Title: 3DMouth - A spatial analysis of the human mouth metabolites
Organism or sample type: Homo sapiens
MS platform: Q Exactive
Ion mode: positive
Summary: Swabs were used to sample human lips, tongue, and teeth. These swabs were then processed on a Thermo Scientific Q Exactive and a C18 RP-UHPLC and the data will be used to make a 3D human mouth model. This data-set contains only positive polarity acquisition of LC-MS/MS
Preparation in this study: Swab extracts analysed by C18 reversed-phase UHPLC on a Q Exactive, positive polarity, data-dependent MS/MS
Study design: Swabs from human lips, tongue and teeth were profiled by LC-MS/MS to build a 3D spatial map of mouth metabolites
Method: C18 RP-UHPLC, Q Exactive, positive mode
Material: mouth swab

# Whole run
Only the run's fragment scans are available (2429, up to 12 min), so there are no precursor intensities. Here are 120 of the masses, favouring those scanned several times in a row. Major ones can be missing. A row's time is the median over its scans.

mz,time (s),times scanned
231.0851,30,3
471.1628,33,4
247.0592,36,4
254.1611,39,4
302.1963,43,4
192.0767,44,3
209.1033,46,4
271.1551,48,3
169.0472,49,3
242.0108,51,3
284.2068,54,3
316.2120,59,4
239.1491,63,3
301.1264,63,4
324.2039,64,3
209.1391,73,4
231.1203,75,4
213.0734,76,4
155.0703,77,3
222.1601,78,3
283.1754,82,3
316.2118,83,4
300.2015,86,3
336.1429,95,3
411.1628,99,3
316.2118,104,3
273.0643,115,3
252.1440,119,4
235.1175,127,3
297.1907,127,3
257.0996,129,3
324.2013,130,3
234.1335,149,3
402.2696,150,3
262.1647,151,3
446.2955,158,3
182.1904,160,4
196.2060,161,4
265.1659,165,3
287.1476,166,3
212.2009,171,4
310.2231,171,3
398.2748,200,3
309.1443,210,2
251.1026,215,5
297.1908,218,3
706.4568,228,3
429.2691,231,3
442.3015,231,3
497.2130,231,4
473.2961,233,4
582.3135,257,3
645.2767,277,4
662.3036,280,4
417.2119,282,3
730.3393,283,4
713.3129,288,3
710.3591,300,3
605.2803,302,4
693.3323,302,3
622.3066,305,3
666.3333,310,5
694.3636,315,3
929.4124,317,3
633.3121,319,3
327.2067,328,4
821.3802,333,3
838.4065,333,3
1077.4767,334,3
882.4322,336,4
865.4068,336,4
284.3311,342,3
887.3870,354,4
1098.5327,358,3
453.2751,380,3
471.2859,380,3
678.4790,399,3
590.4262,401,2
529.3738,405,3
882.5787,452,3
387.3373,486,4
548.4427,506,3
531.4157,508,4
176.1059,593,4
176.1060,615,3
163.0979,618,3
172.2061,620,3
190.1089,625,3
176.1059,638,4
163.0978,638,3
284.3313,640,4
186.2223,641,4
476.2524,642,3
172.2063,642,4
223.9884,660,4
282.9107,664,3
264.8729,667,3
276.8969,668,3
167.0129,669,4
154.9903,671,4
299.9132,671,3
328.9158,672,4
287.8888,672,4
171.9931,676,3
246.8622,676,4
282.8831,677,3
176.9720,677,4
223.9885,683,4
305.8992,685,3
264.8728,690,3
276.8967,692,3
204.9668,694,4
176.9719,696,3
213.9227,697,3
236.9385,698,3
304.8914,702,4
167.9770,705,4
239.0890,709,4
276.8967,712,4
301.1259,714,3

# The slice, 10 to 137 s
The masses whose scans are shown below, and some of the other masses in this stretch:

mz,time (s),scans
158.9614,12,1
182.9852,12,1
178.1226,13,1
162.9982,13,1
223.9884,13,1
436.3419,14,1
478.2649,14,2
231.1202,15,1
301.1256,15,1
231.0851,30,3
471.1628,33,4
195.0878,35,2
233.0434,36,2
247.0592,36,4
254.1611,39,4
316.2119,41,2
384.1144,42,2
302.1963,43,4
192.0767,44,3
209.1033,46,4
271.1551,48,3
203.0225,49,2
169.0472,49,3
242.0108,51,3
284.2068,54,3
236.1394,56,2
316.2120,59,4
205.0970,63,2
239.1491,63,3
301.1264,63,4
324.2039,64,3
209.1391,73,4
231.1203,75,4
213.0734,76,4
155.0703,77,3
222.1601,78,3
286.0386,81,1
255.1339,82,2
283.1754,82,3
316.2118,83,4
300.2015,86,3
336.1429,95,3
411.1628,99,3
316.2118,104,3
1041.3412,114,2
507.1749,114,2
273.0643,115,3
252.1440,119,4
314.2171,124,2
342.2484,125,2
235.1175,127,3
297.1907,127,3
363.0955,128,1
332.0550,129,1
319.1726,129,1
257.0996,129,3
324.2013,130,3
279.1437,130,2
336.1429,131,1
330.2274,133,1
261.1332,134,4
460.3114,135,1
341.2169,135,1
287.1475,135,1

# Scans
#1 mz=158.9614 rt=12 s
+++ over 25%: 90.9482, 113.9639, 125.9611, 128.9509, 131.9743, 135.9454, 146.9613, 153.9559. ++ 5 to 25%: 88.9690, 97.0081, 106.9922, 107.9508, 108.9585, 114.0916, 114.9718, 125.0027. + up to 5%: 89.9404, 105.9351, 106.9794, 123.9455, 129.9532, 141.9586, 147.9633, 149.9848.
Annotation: Likely salt cluster ion.

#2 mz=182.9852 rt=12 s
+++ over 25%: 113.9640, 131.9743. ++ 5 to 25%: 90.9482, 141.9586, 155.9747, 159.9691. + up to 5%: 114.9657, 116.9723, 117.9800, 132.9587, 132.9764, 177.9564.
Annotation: Likely inorganic or metal-containing ion.

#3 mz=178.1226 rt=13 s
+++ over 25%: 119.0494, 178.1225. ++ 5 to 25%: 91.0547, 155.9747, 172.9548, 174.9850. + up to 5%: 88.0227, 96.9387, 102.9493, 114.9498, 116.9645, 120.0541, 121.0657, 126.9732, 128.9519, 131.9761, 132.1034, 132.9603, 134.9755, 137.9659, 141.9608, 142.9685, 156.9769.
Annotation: Ion formula probably C11H16NO+.
Peak assignments:
- m/z 91.0547 C7H7+ (loss of C4H9NO)
- m/z 119.0494 C8H7O+ (loss of C3H9N)
- m/z 178.1225 precursor

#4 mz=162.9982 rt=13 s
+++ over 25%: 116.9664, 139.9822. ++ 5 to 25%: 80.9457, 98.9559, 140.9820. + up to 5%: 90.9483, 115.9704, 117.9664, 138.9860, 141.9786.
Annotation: Likely inorganic or metal-containing ion.

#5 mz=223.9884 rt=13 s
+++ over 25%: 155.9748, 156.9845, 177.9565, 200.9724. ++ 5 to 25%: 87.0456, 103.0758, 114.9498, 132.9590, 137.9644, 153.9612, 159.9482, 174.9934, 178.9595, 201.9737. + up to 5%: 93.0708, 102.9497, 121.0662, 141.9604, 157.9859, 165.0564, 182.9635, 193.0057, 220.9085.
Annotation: Likely inorganic or metal-containing ion.

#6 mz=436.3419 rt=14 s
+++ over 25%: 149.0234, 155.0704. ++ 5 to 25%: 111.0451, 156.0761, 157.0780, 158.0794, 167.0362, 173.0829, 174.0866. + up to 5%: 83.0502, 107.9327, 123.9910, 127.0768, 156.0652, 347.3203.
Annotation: Ion C26H46NO4+, likely [M+NH4]+ of C26H42O4; structure open. Likely class: Benzene and substituted derivatives. This scan alone may not settle the call.
Chance of each structure for C26H42O4 [M+NH4]+:
- Dinonyl phthalate, CCCCCCCCCOC(=O)c1ccccc1C(=O)OCCCCCCCCC 0.07
- dinonan-2-yl benzene-1,3-dicarboxylate, CCCCCCCC(C)OC(=O)c1cccc(C(=O)OC(C)CCCCCCC)c1 0.03
- something else 0.90
Peak assignments:
- m/z 111.0451 C6H7O2+
- m/z 127.0768 C7H11O2+
- m/z 149.0234 C8H5O3+

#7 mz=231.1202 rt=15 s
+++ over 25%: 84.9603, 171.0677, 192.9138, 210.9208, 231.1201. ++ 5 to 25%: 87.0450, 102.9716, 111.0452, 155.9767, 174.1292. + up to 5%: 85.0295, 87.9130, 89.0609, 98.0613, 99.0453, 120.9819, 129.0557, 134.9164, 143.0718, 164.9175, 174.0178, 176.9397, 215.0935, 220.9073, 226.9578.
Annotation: Ion formula probably C9H20NaO5+. This scan alone may not settle the call. Much of the strong signal is not assigned to this ion.

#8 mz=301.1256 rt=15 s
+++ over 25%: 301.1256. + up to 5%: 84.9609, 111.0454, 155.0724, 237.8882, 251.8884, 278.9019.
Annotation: Ion formula probably C12H22NaO7+. This scan alone may not settle the call.

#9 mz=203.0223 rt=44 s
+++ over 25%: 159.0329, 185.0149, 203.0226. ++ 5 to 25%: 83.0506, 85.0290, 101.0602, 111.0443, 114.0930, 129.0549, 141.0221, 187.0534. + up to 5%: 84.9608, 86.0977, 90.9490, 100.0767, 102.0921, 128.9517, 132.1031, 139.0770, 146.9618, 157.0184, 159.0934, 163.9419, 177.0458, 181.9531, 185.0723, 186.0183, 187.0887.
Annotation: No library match. No formula scored well. Precursor loses CO2 to 159.0329, CH2O2 to 157.0184. Small ions: 85.0290 C4H5O2+.

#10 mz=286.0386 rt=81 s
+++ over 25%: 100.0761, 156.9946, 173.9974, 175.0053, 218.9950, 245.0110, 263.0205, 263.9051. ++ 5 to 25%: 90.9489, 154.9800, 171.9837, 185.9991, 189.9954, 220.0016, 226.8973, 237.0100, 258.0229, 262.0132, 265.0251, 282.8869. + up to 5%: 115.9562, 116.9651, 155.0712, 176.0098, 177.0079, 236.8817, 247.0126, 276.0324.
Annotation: Likely metal adduct ion.

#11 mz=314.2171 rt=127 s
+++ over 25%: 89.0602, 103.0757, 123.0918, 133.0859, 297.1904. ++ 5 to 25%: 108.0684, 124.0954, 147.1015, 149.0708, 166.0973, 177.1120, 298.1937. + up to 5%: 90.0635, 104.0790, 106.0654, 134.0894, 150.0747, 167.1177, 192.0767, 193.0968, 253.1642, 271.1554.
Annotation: Ion C13H32NO7+, likely [M+NH4]+ of C13H28O7; structure open. Likely class: Organooxygen compounds.
Chance of each structure for C13H28O7 [M+NH4]+:
- hexaethylene glycol monomethyl ether, COCCOCCOCCOCCOCCOCCO 0.50
- something else 0.50
Peak assignments:
- m/z 89.0602 C4H9O2+
- m/z 103.0757 C5H11O2+
- m/z 133.0859 C6H13O3+
- m/z 147.1015 C7H15O3+
- m/z 297.1904 C13H29O7+ (loss of NH3)

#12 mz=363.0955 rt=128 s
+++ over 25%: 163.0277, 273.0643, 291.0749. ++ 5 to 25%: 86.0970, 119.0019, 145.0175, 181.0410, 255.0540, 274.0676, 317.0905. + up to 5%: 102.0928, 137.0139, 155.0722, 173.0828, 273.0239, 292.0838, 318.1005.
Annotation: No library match. Candidate ion formulas, none certain: C16H19N4O2S2+ 0.22; C18H14F3N2O3+ 0.08. Precursor loses CH2O2 to 317.0905. Small ions: 86.0970 C5H12N+.

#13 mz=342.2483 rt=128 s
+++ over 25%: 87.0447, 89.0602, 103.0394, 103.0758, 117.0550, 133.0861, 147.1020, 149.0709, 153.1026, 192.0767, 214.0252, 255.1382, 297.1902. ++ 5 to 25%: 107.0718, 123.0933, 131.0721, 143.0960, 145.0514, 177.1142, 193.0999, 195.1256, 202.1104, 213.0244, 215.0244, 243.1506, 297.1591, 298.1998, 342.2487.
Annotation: Ion C15H36NO7+, likely [M+NH4]+ of C15H32O7; structure open. This scan alone may not settle the call.
Peak assignments:
- m/z 87.0447 C4H7O2+
- m/z 89.0602 C4H9O2+
- m/z 103.0394 C4H7O3+
- m/z 103.0758 C5H11O2+
- m/z 107.0718 C4H11O3+
- m/z 117.0550 C5H9O3+
- m/z 131.0721 C6H11O3+
- m/z 133.0861 C6H13O3+
- m/z 145.0514 C6H9O4+
- m/z 147.1020 C7H15O3+
- m/z 177.1142 C8H17O4+
- m/z 297.1902 C13H29O7+ (loss of C2H7N)
- m/z 342.2487 precursor

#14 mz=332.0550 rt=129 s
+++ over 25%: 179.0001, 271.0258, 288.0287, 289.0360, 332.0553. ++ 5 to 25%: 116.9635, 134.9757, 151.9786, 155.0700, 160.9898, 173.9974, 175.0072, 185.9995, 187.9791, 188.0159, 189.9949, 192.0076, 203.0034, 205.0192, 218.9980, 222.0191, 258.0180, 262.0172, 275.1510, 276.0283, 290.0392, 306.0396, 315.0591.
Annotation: Reads as iron adduct ion (FeC12H20O7+).

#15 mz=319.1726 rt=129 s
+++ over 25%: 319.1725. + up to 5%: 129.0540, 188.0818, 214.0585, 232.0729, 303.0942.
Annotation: Ion formula probably C13H28NaO7+. This ion alone may not settle the call.

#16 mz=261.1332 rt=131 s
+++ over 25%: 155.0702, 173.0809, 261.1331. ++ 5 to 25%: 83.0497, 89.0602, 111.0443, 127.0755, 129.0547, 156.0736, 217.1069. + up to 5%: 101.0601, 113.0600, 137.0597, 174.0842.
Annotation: Reads as magnesium adduct ion (MgC12H19N3O2+).

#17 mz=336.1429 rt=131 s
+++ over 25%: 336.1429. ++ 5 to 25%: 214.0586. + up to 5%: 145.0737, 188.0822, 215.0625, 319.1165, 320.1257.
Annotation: Ion C16H19N5NaO2+, likely [M+Na]+ of C16H19N5O2; structure open.
Peak assignments:
- m/z 188.0822 C10H10N3O+ (loss of C6H9N2NaO)
- m/z 214.0586 C9H9N3NaO2+ (loss of C7H10N2)
- m/z 319.1165 C16H16N4NaO2+ (loss of NH3)
- m/z 336.1429 precursor

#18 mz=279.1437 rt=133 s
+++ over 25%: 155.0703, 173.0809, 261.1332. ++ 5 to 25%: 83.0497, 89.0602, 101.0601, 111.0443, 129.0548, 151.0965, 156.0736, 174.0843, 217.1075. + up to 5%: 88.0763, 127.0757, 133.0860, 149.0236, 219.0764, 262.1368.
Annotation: Tentatively O=C(CCCCC(=O)OCCOCCO)OCCO or a related isomer (C12H22O7, [M+H]+). Likely class: Fatty Acyls.
Chance of each structure for C12H22O7 [M+H]+:
- O=C(CCCCC(=O)OCCOCCO)OCCO 0.27
- 6-[2-[2-(2-hydroxyethoxy)ethoxy]ethoxy]-6-oxohexanoic acid, O=C(O)CCCCC(=O)OCCOCCOCCO 0.03
- something else 0.70
Peak assignments:
- m/z 83.0497 C5H7O+ (loss of C7H16O6)
- m/z 89.0602 C4H9O2+ (loss of C8H14O5)
- m/z 101.0601 C5H9O2+ (loss of C7H14O5)
- m/z 111.0443 C6H7O2+
- m/z 129.0548 C6H9O3+ (loss of C6H14O4)
- m/z 151.0965 C6H15O4+ (loss of C6H8O3)
- m/z 217.1075 C10H17O5+ (loss of C2H6O2)
- m/z 261.1332 C12H21O6+ (loss of H2O)

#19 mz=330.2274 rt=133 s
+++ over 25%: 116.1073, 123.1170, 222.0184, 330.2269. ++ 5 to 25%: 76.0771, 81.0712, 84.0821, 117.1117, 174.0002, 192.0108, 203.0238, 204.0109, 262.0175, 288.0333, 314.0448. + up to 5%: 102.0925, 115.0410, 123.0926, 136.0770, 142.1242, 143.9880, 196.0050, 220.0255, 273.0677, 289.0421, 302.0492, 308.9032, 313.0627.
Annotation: Ion C17H32NO5+, likely [M+H]+ of C17H31NO5; structure open. Likely class: Fatty Acyls. This scan alone may not settle the call.
Chance of each structure for C17H31NO5 [M+H]+:
- COCCN1C(C)(C)CC(OC(=O)CCCC(=O)O)CC1(C)C (in silico) 0.08
- COCCN1C(C)(C)CC(OC(=O)CCC(=O)OC)CC1(C)C (in silico) 0.06
- something else 0.86
Peak assignments:
- m/z 76.0771 C3H10NO+
- m/z 81.0712 C6H9+
- m/z 84.0821 C5H10N+
- m/z 116.1073 C6H14NO+
- m/z 123.1170 C9H15+
- m/z 330.2269 precursor

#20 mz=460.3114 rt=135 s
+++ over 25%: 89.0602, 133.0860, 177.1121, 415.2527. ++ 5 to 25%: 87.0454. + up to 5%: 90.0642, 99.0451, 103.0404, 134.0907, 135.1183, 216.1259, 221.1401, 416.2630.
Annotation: Tentatively PEG-10EO, CCOCCOCCOCCOCCOCCOCCOCCOCCOCCO (C20H42O10, [M+NH4]+). Likely class: Organooxygen compounds.
Chance of each structure for C20H42O10 [M+NH4]+:
- PEG-10EO, CCOCCOCCOCCOCCOCCOCCOCCOCCOCCO 0.55
- something else 0.45
Peak assignments:
- m/z 87.0454 C4H7O2+
- m/z 89.0602 C4H9O2+
- m/z 103.0404 C4H7O3+
- m/z 133.0860 C6H13O3+
- m/z 177.1121 C8H17O4+
- m/z 415.2527 C18H39O10+ (loss of C2H7N)

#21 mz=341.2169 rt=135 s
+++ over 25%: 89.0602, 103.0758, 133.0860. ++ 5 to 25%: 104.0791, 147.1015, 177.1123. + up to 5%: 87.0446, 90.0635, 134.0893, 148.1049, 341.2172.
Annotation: Tentatively COCCOCCOCCOCCOCCOCCOCCO or a related isomer (C15H32O8, [M+H]+). Likely class: Organooxygen compounds.
Chance of each structure for C15H32O8 [M+H]+:
- COCCOCCOCCOCCOCCOCCOCCO 0.41
- something else 0.59
Peak assignments:
- m/z 89.0602 C4H9O2+
- m/z 103.0758 C5H11O2+
- m/z 133.0860 C6H13O3+
- m/z 147.1015 C7H15O3+ (loss of C8H18O5)
- m/z 177.1123 C8H17O4+ (loss of C7H16O4)
- m/z 341.2172 precursor

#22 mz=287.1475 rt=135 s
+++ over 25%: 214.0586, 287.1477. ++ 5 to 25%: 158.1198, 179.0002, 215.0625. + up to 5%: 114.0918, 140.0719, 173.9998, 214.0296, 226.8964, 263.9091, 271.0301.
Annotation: Ion formula probably C13H20N4NaO2+. This ion alone may not settle the call.
Peak assignments:
- m/z 114.0918 C6H12NO+ (loss of C7H8N3NaO)
- m/z 214.0586 C9H9N3NaO2+ (loss of C4H11N)
- m/z 287.1477 precursor

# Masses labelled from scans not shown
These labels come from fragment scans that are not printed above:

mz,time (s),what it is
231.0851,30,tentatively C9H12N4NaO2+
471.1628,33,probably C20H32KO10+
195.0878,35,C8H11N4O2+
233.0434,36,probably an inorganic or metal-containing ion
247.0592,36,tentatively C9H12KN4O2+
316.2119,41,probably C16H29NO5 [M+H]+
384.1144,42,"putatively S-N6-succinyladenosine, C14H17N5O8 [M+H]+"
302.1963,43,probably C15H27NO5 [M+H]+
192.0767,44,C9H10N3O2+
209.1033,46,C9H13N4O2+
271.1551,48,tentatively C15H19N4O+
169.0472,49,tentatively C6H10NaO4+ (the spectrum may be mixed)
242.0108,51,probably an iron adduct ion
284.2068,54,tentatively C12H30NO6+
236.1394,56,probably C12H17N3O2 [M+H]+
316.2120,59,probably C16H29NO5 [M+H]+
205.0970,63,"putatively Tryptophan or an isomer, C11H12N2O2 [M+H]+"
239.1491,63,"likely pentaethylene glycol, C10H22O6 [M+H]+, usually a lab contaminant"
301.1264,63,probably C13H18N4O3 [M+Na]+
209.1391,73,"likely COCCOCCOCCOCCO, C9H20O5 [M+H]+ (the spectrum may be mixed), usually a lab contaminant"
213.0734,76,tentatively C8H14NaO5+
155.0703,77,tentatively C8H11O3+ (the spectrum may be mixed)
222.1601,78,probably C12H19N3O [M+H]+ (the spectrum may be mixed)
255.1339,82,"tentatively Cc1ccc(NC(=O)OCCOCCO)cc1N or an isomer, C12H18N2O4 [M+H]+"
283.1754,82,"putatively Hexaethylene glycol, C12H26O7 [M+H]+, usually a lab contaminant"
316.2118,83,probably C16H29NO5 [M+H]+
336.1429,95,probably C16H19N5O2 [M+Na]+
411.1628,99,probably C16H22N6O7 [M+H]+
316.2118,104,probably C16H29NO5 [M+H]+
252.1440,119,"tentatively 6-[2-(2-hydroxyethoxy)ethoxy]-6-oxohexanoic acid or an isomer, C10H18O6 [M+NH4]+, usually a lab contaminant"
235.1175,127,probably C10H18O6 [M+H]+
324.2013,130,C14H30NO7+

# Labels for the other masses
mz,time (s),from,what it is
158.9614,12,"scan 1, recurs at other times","probably a salt cluster ion (perhaps background, or a peak's tail)"
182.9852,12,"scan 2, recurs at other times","probably an inorganic or metal-containing ion (perhaps background, or a peak's tail)"
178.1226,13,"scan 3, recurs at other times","tentatively C11H16NO+ (perhaps background, or a peak's tail)"
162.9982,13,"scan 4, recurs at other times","probably an inorganic or metal-containing ion (perhaps background, or a peak's tail)"
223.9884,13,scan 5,probably an inorganic or metal-containing ion
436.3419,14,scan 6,probably C26H42O4 [M+NH4]+
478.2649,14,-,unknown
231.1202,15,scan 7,tentatively C9H20NaO5+ (the spectrum may be mixed)
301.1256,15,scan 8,tentatively C12H22NaO7+
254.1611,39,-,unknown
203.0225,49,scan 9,unknown
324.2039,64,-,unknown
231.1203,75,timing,"probably [M+Na]+ of the molecule that gives 209.1391 (likely COCCOCCOCCOCCO), usually a lab contaminant"
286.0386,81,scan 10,probably a metal adduct ion
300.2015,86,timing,"probably [M+NH4]+ of the molecule that gives 283.1754 (putatively Hexaethylene glycol), usually a lab contaminant"
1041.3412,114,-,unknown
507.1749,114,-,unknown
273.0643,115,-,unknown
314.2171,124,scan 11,"probably C13H28O7 [M+NH4]+, in a PEG-type series, so probably a contaminant"
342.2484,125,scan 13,"probably C15H32O7 [M+NH4]+, in a PEG-type series, so probably a contaminant"
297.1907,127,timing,"probably [M+H]+ of the molecule that gives 314.2171 (C13H28O7), in a PEG-type series, so probably a contaminant"
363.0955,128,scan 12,unknown
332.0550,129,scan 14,probably an iron adduct ion
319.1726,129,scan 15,tentatively C13H28NaO7+
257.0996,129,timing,probably [M+Na]+ of the molecule that gives 235.1175 (C10H18O6)
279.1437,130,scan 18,"tentatively O=C(CCCCC(=O)OCCOCCO)OCCO or an isomer, C12H22O7 [M+H]+, usually a lab contaminant"
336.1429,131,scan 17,probably C16H19N5O2 [M+Na]+
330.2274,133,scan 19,probably C17H31NO5 [M+H]+
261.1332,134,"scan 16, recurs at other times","probably a magnesium adduct ion (perhaps background, or a peak's tail)"
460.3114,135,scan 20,"tentatively PEG-10EO, C20H42O10 [M+NH4]+, usually a lab contaminant"
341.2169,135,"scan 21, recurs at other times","tentatively COCCOCCOCCOCCOCCOCCOCCO or an isomer, C15H32O8 [M+H]+, usually a lab contaminant (perhaps background, or a peak's tail)"
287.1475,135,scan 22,tentatively C13H20N4NaO2+

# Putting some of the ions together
- At 73 s, 2 masses probably come from one molecule, likely COCCOCCOCCOCCO (C9H20O5), usually a lab contaminant: 209.1391 [M+H]+ and 231.1203 [M+Na]+.
- At 82 s, 2 masses probably come from one molecule, putatively Hexaethylene glycol (C12H26O7), usually a lab contaminant: 283.1754 [M+H]+ and 300.2015 [M+NH4]+.
- At 124 s, 2 masses probably come from one molecule, C13H28O7, in a PEG-type series, so probably a contaminant: 314.2171 [M+NH4]+ and 297.1907 [M+H]+.
- At 127 s, 2 masses probably come from one molecule, C10H18O6: 235.1175 [M+H]+ and 257.0996 [M+Na]+.